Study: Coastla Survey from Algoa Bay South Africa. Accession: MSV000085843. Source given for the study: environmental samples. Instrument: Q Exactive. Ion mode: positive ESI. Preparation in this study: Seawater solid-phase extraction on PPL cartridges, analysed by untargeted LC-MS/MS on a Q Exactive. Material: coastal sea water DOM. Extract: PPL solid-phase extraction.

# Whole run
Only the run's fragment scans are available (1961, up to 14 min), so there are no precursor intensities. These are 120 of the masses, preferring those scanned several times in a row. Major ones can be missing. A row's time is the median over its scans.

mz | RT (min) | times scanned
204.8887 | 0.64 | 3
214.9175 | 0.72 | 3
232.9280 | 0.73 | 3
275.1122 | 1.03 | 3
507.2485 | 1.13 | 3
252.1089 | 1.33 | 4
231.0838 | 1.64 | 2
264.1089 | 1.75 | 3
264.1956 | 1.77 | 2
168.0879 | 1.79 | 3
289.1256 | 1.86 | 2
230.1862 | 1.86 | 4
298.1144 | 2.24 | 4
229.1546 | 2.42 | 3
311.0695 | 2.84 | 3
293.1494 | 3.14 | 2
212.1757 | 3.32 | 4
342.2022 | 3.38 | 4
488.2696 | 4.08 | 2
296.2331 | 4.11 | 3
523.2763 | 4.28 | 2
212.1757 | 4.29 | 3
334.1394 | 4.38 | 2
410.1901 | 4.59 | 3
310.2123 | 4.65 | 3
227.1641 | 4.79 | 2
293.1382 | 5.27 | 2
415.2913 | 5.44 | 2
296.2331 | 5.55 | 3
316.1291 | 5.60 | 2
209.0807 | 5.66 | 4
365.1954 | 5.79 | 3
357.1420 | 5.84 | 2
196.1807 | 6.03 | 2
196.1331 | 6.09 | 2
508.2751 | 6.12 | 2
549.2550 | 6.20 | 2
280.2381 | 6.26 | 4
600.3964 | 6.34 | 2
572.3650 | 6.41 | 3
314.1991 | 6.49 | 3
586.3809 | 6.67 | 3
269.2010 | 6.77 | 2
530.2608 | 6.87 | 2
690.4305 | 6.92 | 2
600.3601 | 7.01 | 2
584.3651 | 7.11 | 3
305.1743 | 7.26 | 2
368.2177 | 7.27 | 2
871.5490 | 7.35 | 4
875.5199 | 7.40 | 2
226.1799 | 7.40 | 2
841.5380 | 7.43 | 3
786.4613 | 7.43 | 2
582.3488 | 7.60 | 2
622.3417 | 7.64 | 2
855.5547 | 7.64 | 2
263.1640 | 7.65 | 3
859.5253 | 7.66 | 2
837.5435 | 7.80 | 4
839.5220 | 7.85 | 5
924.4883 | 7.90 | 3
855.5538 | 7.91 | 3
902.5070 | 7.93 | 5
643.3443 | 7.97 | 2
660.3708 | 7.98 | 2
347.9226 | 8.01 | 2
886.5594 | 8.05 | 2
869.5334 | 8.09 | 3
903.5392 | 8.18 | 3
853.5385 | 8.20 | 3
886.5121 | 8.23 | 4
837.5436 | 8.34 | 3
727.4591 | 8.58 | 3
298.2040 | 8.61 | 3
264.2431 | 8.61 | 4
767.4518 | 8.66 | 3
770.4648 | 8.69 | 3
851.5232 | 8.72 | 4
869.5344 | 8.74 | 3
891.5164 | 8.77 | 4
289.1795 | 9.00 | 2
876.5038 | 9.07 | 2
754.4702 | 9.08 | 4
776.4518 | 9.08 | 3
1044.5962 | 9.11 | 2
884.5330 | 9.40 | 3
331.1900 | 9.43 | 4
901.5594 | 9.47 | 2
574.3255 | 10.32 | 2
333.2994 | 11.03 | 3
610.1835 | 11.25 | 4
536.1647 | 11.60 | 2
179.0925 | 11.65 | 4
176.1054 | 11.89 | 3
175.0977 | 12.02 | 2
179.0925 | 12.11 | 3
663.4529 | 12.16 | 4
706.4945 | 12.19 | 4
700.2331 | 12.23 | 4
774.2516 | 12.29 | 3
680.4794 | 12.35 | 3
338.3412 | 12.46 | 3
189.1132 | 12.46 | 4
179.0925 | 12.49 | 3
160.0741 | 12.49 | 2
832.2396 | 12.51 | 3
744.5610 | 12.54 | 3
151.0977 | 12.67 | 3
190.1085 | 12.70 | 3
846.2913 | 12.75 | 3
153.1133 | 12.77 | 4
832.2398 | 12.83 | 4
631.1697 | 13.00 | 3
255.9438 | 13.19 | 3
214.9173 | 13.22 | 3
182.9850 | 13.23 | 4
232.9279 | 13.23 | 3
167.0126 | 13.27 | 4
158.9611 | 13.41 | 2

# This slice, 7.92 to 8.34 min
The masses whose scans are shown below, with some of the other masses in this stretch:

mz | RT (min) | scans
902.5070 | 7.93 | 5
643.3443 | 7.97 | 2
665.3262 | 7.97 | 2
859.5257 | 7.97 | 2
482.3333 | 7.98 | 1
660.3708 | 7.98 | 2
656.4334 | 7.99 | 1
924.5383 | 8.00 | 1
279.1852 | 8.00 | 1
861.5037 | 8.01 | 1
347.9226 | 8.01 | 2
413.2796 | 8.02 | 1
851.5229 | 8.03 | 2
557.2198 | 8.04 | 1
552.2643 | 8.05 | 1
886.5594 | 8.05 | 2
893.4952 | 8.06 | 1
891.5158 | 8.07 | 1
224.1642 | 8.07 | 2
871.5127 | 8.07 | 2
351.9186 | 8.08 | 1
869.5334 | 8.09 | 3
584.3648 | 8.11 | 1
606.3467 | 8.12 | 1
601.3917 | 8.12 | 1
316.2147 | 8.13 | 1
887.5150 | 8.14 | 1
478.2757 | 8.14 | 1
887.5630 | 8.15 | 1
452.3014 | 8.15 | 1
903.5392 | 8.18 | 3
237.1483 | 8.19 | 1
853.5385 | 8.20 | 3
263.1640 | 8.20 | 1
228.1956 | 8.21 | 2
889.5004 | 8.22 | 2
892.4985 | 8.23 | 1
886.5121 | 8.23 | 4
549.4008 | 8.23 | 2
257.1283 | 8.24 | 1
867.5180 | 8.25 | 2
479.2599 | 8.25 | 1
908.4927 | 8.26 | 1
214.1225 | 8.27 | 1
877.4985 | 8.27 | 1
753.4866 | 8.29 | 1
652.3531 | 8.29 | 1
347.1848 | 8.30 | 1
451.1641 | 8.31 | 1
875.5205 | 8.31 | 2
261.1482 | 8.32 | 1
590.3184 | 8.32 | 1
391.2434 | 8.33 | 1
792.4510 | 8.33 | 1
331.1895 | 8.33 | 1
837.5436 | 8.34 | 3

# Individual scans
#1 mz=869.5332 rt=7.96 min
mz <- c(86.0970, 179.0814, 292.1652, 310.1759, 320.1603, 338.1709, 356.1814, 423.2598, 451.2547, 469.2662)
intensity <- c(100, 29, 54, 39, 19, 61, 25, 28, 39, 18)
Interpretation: Small ions: 86.0970 C5H12N+.

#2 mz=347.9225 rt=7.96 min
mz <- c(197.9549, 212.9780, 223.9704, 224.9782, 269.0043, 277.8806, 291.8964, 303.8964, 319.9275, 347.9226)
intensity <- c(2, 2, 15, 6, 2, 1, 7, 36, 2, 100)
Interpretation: Ranked ion formulas (unconfirmed): C6H8BrClN3O7+ 0.17.

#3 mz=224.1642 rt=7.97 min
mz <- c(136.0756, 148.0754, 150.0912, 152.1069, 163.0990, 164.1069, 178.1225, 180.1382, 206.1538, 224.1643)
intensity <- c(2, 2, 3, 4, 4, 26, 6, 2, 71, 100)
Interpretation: Ion C13H22NO2+, likely [M+H]+ of C13H21NO2; structure open.
Assigned peaks:
  224.1643 = precursor
  206.1538 = C13H20NO+ loss of H2O
  178.1225 = C11H16NO+ loss of C2H6O
  164.1069 = C10H14NO+ loss of C3H8O
  152.1069 = C9H14NO+ loss of C4H8O
  150.0912 = C9H12NO+ loss of C4H10O

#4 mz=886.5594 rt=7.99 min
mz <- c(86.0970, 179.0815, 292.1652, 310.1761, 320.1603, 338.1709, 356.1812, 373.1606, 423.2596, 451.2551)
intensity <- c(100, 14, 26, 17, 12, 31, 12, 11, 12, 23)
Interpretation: Small ions: 86.0970 C5H12N+.

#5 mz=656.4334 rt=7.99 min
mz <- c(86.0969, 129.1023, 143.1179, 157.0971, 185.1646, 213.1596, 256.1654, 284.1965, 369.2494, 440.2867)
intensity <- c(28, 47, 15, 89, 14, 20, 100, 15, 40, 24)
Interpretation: Best ion formula, uncertain: C31H58N7O8+.
Ranked candidates for C31H57N7O8 [M+H]+:
  CCC(C)C(NC(=O)C(NC(=O)C(CCCCN)NC(=O)C(CO)NC(=O)C1CCCN1)C(C)C)C(=O)NC(CC(C)C)C(=O)O: 0.14
  CC(C)CC(NC(=O)C(C)N)C(=O)NC(C)C(=O)NC(CC(C)C)C(=O)NC(C(=O)NC(C(=O)NC(C)C(=O)O)C(C)C)C(C)C: 0.11
  none of these: 0.75
Assigned peaks:
  440.2867 = C21H38N5O5+
  284.1965 = C12H24N6O2+•
  256.1654 = C12H22N3O3+
  213.1596 = C11H21N2O2+
  185.1646 = C10H21N2O+
  157.0971 = C7H13N2O2+
  143.1179 = C7H15N2O+
  129.1023 = C6H13N2O+
  86.0969 = C5H12N+

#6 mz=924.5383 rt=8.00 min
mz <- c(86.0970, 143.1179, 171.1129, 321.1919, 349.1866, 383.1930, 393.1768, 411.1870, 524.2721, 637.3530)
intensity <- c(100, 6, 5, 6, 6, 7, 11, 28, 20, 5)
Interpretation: Small ions: 143.1179 C7H15N2O+, 86.0970 C5H12N+.

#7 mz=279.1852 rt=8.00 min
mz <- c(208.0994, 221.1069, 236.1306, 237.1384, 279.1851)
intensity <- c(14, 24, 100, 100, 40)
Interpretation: Ion C19H23N2+, likely [M+H]+ of C19H22N2; structure open.
Ranked candidates for C19H22N2 [M+H]+:
  CCN(c1ccc(-c2cc3ccccc3[nH]2)cc1)C(C)C (in silico): 0.10
  none of these: 0.90
Assigned peaks:
  279.1851 = precursor
  237.1384 = C16H17N2+ loss of C3H6
  236.1306 = C16H16N2+•
  221.1069 = C15H13N2+ loss of C4H10
  208.0994 = C14H12N2+•

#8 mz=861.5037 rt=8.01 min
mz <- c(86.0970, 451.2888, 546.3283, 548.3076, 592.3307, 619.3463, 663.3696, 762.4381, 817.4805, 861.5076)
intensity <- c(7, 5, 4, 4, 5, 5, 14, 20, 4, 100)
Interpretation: Small ions: 86.0970 C5H12N+.

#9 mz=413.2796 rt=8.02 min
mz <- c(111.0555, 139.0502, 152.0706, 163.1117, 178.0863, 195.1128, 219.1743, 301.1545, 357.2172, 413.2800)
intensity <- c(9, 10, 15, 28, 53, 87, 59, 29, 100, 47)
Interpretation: Ion C25H37N2O3+, likely [M+H]+ of C25H36N2O3; structure open.
Assigned peaks:
  413.2800 = precursor
  357.2172 = C21H29N2O3+ loss of C4H8
  301.1545 = C17H21N2O3+ loss of C8H16
  219.1743 = C15H23O+ loss of C10H14N2O2
  195.1128 = C10H15N2O2+
  178.0863 = C10H12NO2+
  163.1117 = C11H15O+
  152.0706 = C8H10NO2+
  139.0502 = C6H7N2O2+
  111.0555 = C5H7N2O+

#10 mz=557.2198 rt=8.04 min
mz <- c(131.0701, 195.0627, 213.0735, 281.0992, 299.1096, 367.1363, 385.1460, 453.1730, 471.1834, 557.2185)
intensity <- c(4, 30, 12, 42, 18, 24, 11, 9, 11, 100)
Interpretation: Unknown.

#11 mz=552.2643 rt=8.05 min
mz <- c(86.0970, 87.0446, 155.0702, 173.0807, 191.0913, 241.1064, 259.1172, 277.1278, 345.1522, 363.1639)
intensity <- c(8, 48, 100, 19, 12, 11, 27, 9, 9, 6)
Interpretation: Likely CC(O)CC(=O)OC(C)CC(=O)OC(C)CC(=O)OC(C)CC(=O)OC(C)CC(=O)OC(C)CC(=O)O (C24H38O13, [M+NH4]+).
Ranked candidates for C24H38O13 [M+NH4]+:
  CC(O)CC(=O)OC(C)CC(=O)OC(C)CC(=O)OC(C)CC(=O)OC(C)CC(=O)OC(C)CC(=O)O: 0.74
  none of these: 0.26
Assigned peaks:
  191.0913 = C8H15O5+
  173.0807 = C8H13O4+
  155.0702 = C8H11O3+
  87.0446 = C4H7O2+

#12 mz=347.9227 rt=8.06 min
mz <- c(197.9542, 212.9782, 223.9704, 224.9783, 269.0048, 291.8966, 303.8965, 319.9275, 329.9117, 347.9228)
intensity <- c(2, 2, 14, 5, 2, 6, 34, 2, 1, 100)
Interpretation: Ranked ion formulas (unconfirmed): C6H8BrClN3O7+ 0.09.

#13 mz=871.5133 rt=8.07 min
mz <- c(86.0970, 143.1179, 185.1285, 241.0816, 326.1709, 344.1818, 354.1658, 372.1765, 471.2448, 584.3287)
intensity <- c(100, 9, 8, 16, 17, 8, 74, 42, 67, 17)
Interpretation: Small ions: 143.1179 C7H15N2O+, 86.0970 C5H12N+.

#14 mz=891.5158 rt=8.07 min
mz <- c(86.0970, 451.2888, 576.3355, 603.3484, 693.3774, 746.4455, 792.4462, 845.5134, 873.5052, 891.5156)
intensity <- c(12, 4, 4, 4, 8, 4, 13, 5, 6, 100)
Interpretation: Losses from the precursor: CH2O2 to 845.5134. Small ions: 86.0970 C5H12N+.

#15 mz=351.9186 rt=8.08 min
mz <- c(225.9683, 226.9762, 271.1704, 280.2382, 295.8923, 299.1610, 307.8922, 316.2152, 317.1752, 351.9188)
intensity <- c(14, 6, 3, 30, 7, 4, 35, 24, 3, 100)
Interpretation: Unassigned.

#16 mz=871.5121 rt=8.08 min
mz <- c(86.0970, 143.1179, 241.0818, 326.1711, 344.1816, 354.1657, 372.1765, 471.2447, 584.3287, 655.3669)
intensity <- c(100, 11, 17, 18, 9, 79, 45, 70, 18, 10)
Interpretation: Small ions: 143.1179 C7H15N2O+, 86.0970 C5H12N+.

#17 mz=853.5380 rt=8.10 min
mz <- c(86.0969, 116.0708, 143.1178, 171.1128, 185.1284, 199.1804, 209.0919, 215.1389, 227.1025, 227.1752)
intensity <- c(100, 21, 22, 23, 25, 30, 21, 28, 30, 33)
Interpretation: Small ions: 143.1178 C7H15N2O+, 116.0708 C5H10NO2+, 86.0969 C5H12N+.

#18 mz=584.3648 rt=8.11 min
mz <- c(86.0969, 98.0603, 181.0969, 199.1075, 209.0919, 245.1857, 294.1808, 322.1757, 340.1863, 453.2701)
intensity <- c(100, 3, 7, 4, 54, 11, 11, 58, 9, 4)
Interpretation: Ion C28H50N5O8+, likely [M+H]+ of C28H49N5O8; structure open.
Assigned peaks:
  340.1863 = C16H26N3O5+
  322.1757 = C16H24N3O4+
  245.1857 = C12H25N2O3+
  209.0919 = C10H13N2O3+
  181.0969 = C9H13N2O2+
  86.0969 = C5H12N+

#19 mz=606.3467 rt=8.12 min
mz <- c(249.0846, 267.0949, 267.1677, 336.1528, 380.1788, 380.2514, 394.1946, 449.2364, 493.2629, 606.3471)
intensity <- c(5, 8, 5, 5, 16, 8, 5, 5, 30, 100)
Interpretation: Elutes with scan 18, and the two masses fit one molecule, C28H49N5O8, as [M+H]+ there and [M+Na]+ here. The ion is then C28H49N5NaO8+.
Assigned peaks:
  606.3471 = precursor
  493.2629 = C22H38N4NaO7+ loss of C6H11NO
  380.2514 = C15H34N5O6+
  249.0846 = C10H14N2NaO4+

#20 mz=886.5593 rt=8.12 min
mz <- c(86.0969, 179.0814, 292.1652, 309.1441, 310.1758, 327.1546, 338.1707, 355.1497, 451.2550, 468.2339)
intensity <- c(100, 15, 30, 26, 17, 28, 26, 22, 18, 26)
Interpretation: Small ions: 86.0969 C5H12N+.

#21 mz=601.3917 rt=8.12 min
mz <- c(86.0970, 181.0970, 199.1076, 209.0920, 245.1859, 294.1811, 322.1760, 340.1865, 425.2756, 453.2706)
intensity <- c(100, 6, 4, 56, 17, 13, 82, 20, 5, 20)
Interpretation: Elutes with scan 18, and the two masses fit one molecule, C28H49N5O8, as [M+H]+ there and [M+NH4]+ here. So this ion is probably C28H53N6O8+.
Assigned peaks:
  453.2706 = C22H37N4O6+ loss of C6H16N2O2
  425.2756 = C21H37N4O5+ loss of C7H16N2O3
  322.1760 = C16H24N3O4+
  294.1811 = C15H24N3O3+
  245.1859 = C12H25N2O3+
  209.0920 = C10H13N2O3+
  181.0970 = C9H13N2O2+
  86.0970 = C5H12N+

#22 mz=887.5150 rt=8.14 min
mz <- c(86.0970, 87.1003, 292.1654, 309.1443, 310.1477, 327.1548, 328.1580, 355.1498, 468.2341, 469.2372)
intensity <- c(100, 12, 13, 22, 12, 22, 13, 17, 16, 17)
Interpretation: Small ions: 86.0970 C5H12N+.

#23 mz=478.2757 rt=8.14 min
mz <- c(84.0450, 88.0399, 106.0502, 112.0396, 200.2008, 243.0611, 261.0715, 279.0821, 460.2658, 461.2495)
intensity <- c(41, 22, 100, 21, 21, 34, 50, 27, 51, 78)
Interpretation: Precursor ion composition C21H40N3O9+; no structure assigned.
Assigned peaks:
  461.2495 = C21H37N2O9+ loss of NH3
  460.2658 = C21H38N3O8+ loss of H2O
  279.0821 = C9H15N2O8+ loss of C12H25NO
  243.0611 = C9H11N2O6+
  200.2008 = C12H26NO+
  112.0396 = C5H6NO2+
  106.0502 = C3H8NO3+
  88.0399 = C3H6NO2+
  84.0450 = C4H6NO+

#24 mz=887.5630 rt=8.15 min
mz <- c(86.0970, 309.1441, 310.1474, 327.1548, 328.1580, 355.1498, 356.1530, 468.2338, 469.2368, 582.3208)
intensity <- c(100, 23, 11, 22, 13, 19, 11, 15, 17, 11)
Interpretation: Small ions: 86.0970 C5H12N+.

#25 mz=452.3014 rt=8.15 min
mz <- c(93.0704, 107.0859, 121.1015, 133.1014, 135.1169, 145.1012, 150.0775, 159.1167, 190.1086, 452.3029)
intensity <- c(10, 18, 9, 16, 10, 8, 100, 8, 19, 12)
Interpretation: Ranked ion formulas (unconfirmed): C26H38N5O2+ 0.82. Assuming C26H38N5O2+: assigned product ions: 190.1086 C9H12N5+, 159.1167 C12H15+, 150.0775 C6H8N5+, 145.1012 C11H13+, 135.1169 C10H15+, 133.1014 C10H13+, 121.1015 C9H13+, 107.0859 C8H11+, 93.0704 C7H9+.

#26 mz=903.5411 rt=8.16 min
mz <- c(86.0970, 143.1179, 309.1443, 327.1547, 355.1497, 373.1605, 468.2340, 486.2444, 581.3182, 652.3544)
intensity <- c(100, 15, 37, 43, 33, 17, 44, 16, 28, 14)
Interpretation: Small ions: 143.1179 C7H15N2O+, 86.0970 C5H12N+.

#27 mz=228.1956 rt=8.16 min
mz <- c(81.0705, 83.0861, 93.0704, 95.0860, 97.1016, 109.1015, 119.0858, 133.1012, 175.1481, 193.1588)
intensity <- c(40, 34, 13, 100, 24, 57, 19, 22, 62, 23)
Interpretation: Ion formula C13H26NO2+; adduct and structure open. Class: Fatty Acyls.
Assigned peaks:
  193.1588 = C13H21O+ loss of H2O + NH3
  175.1481 = C13H19+ loss of 2 H2O + NH3
  133.1012 = C10H13+
  119.0858 = C9H11+
  109.1015 = C8H13+ loss of C5H13NO2
  97.1016 = C7H13+ loss of C6H13NO2
  95.0860 = C7H11+ loss of C6H15NO2
  93.0704 = C7H9+
  83.0861 = C6H11+ loss of C7H15NO2
  81.0705 = C6H9+ loss of C7H17NO2

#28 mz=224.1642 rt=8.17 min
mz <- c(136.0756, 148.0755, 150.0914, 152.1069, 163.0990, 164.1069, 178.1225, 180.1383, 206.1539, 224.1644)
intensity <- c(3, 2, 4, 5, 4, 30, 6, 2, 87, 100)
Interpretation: Ion C13H22NO2+, likely [M+H]+ of C13H21NO2; structure open.
Assigned peaks:
  224.1644 = precursor
  206.1539 = C13H20NO+ loss of H2O
  178.1225 = C11H16NO+ loss of C2H6O
  164.1069 = C10H14NO+ loss of C3H8O
  152.1069 = C9H14NO+ loss of C4H8O
  150.0914 = C9H12NO+ loss of C4H10O

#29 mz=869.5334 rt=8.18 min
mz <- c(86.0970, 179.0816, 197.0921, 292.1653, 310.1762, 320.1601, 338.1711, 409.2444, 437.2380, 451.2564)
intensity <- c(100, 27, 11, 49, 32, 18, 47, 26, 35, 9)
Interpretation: Small ions: 86.0970 C5H12N+.

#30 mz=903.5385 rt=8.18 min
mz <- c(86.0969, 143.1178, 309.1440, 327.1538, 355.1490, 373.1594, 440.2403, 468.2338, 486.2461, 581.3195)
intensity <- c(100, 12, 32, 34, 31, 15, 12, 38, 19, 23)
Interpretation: Small ions: 143.1178 C7H15N2O+, 86.0969 C5H12N+.

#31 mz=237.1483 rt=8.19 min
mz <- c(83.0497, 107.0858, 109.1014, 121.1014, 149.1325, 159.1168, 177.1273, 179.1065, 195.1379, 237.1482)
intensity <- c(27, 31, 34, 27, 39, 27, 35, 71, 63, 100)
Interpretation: Ion C14H21O3+, likely [M+H]+ of C14H20O3; structure open.
Assigned peaks:
  237.1482 = precursor
  195.1379 = C12H19O2+ loss of C2H2O
  179.1065 = C11H15O2+ loss of C3H6O
  177.1273 = C12H17O+ loss of C2H4O2
  159.1168 = C12H15+ loss of C2H6O3
  149.1325 = C11H17+ loss of C3H4O3
  121.1014 = C9H13+ loss of C5H8O3
  109.1014 = C8H13+ loss of C6H8O3
  107.0858 = C8H11+ loss of C6H10O3
  83.0497 = C5H7O+ loss of C9H14O2

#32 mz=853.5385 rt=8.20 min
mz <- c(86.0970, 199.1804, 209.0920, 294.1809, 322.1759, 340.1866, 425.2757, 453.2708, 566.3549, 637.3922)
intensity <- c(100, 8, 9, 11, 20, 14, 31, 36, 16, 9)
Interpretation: Small ions: 86.0970 C5H12N+.

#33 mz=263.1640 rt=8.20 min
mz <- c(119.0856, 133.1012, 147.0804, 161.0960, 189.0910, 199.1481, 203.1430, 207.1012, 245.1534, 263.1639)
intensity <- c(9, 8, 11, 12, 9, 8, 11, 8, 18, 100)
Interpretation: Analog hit: parthenolide | C=C1C(=O)OC2C1CCC(C)=CCCC1(C)OC21 | [M+H]+ | delta +14.0157 | +CH2. 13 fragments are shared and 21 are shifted. So [M+H]+ of C16H22O3. The formula is firmer than the structure.
Assigned peaks:
  263.1639 = precursor
  245.1534 = C16H21O2+ loss of H2O
  203.1430 = C14H19O+ loss of C2H4O2
  199.1481 = C15H19+ loss of CH2O2 + H2O
  189.0910 = C12H13O2+ loss of C4H10O
  161.0960 = C11H13O+ loss of C5H10O2
  147.0804 = C10H11O+ loss of C6H12O2
  133.1012 = C10H13+ loss of C6H10O3
  119.0856 = C9H11+ loss of C7H12O3

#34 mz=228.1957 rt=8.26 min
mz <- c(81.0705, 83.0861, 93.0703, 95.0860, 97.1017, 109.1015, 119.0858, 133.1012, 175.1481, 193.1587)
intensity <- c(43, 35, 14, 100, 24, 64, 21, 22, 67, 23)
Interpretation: Ion formula C13H26NO2+; adduct and structure open. Class: Fatty Acyls.
Assigned peaks:
  193.1587 = C13H21O+ loss of H2O + NH3
  175.1481 = C13H19+ loss of 2 H2O + NH3
  133.1012 = C10H13+
  119.0858 = C9H11+
  109.1015 = C8H13+ loss of C5H13NO2
  97.1017 = C7H13+ loss of C6H13NO2
  95.0860 = C7H11+ loss of C6H15NO2
  93.0703 = C7H9+
  83.0861 = C6H11+ loss of C7H15NO2
  81.0705 = C6H9+ loss of C7H17NO2

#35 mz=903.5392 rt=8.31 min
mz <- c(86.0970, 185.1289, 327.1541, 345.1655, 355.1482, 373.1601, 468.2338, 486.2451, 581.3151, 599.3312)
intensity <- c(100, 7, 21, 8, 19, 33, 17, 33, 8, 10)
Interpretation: Small ions: 86.0970 C5H12N+.

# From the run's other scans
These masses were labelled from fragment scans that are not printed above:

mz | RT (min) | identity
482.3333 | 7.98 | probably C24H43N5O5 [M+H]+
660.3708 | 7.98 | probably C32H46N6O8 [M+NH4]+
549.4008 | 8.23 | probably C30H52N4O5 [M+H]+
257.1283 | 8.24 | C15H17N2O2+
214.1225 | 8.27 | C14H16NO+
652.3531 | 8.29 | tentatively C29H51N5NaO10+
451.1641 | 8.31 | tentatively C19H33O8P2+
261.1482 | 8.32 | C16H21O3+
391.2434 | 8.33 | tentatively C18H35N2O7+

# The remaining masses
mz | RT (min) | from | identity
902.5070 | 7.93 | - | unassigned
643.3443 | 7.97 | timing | probably [M+H]+ of the molecule that gives 660.3708 (C32H46N6O8)
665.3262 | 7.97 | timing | probably [M+Na]+ of the molecule that gives 660.3708 (C32H46N6O8)
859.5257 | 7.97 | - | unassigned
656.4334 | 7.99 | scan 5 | tentatively C31H58N7O8+
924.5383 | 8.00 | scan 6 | unassigned
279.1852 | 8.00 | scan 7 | probably C19H22N2 [M+H]+
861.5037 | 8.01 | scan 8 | unassigned
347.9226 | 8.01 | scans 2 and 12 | unassigned
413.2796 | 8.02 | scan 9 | probably C25H36N2O3 [M+H]+
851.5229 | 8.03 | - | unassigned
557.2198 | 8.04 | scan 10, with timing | probably [M+Na]+ of the molecule that gives 552.2643 (C24H38O13), usually a lab contaminant
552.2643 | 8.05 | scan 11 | likely CC(O)CC(=O)OC(C)CC(=O)OC(C)CC(=O)OC(C)CC(=O)OC(C)CC(=O)OC(C)CC(=O)O, C24H38O13 [M+NH4]+, usually a lab contaminant
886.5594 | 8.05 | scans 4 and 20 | unassigned
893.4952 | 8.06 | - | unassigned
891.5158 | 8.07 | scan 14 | unassigned
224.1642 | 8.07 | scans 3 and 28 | probably C13H21NO2 [M+H]+
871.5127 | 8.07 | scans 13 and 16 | unassigned
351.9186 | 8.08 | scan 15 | unassigned
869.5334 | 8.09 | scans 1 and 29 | unassigned
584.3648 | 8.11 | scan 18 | probably C28H49N5O8 [M+H]+
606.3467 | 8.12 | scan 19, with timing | probably [M+Na]+ of the molecule that gives 584.3648 (C28H49N5O8)
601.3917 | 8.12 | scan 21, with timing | probably [M+NH4]+ of the molecule that gives 584.3648 (C28H49N5O8)
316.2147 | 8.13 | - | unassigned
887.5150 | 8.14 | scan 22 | unassigned
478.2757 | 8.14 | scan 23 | C21H40N3O9+
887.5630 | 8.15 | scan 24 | unassigned
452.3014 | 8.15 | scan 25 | unassigned
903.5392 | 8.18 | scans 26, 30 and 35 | unassigned
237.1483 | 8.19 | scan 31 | probably C14H20O3 [M+H]+
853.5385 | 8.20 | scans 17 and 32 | unassigned
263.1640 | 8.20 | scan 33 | probably C16H22O3 [M+H]+
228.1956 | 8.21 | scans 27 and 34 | C13H26NO2+
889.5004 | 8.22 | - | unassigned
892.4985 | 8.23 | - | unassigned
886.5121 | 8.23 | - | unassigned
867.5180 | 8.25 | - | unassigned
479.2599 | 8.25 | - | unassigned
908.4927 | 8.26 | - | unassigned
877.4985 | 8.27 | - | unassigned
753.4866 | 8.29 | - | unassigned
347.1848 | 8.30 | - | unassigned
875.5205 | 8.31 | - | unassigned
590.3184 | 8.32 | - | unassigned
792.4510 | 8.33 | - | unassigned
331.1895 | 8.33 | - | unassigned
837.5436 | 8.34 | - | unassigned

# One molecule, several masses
- At 7.98 min, 3 masses probably come from one molecule, C32H46N6O8: 660.3708 [M+NH4]+, 643.3443 [M+H]+ and 665.3262 [M+Na]+.
- At 8.05 min, 2 masses probably come from one molecule, likely CC(O)CC(=O)OC(C)CC(=O)OC(C)CC(=O)OC(C)CC(=O)OC(C)CC(=O)OC(C)CC(=O)O (C24H38O13), usually a lab contaminant: 552.2643 [M+NH4]+ and 557.2198 [M+Na]+.
- At 8.11 min, 3 masses probably come from one molecule, C28H49N5O8: 584.3648 [M+H]+, 606.3467 [M+Na]+ and 601.3917 [M+NH4]+.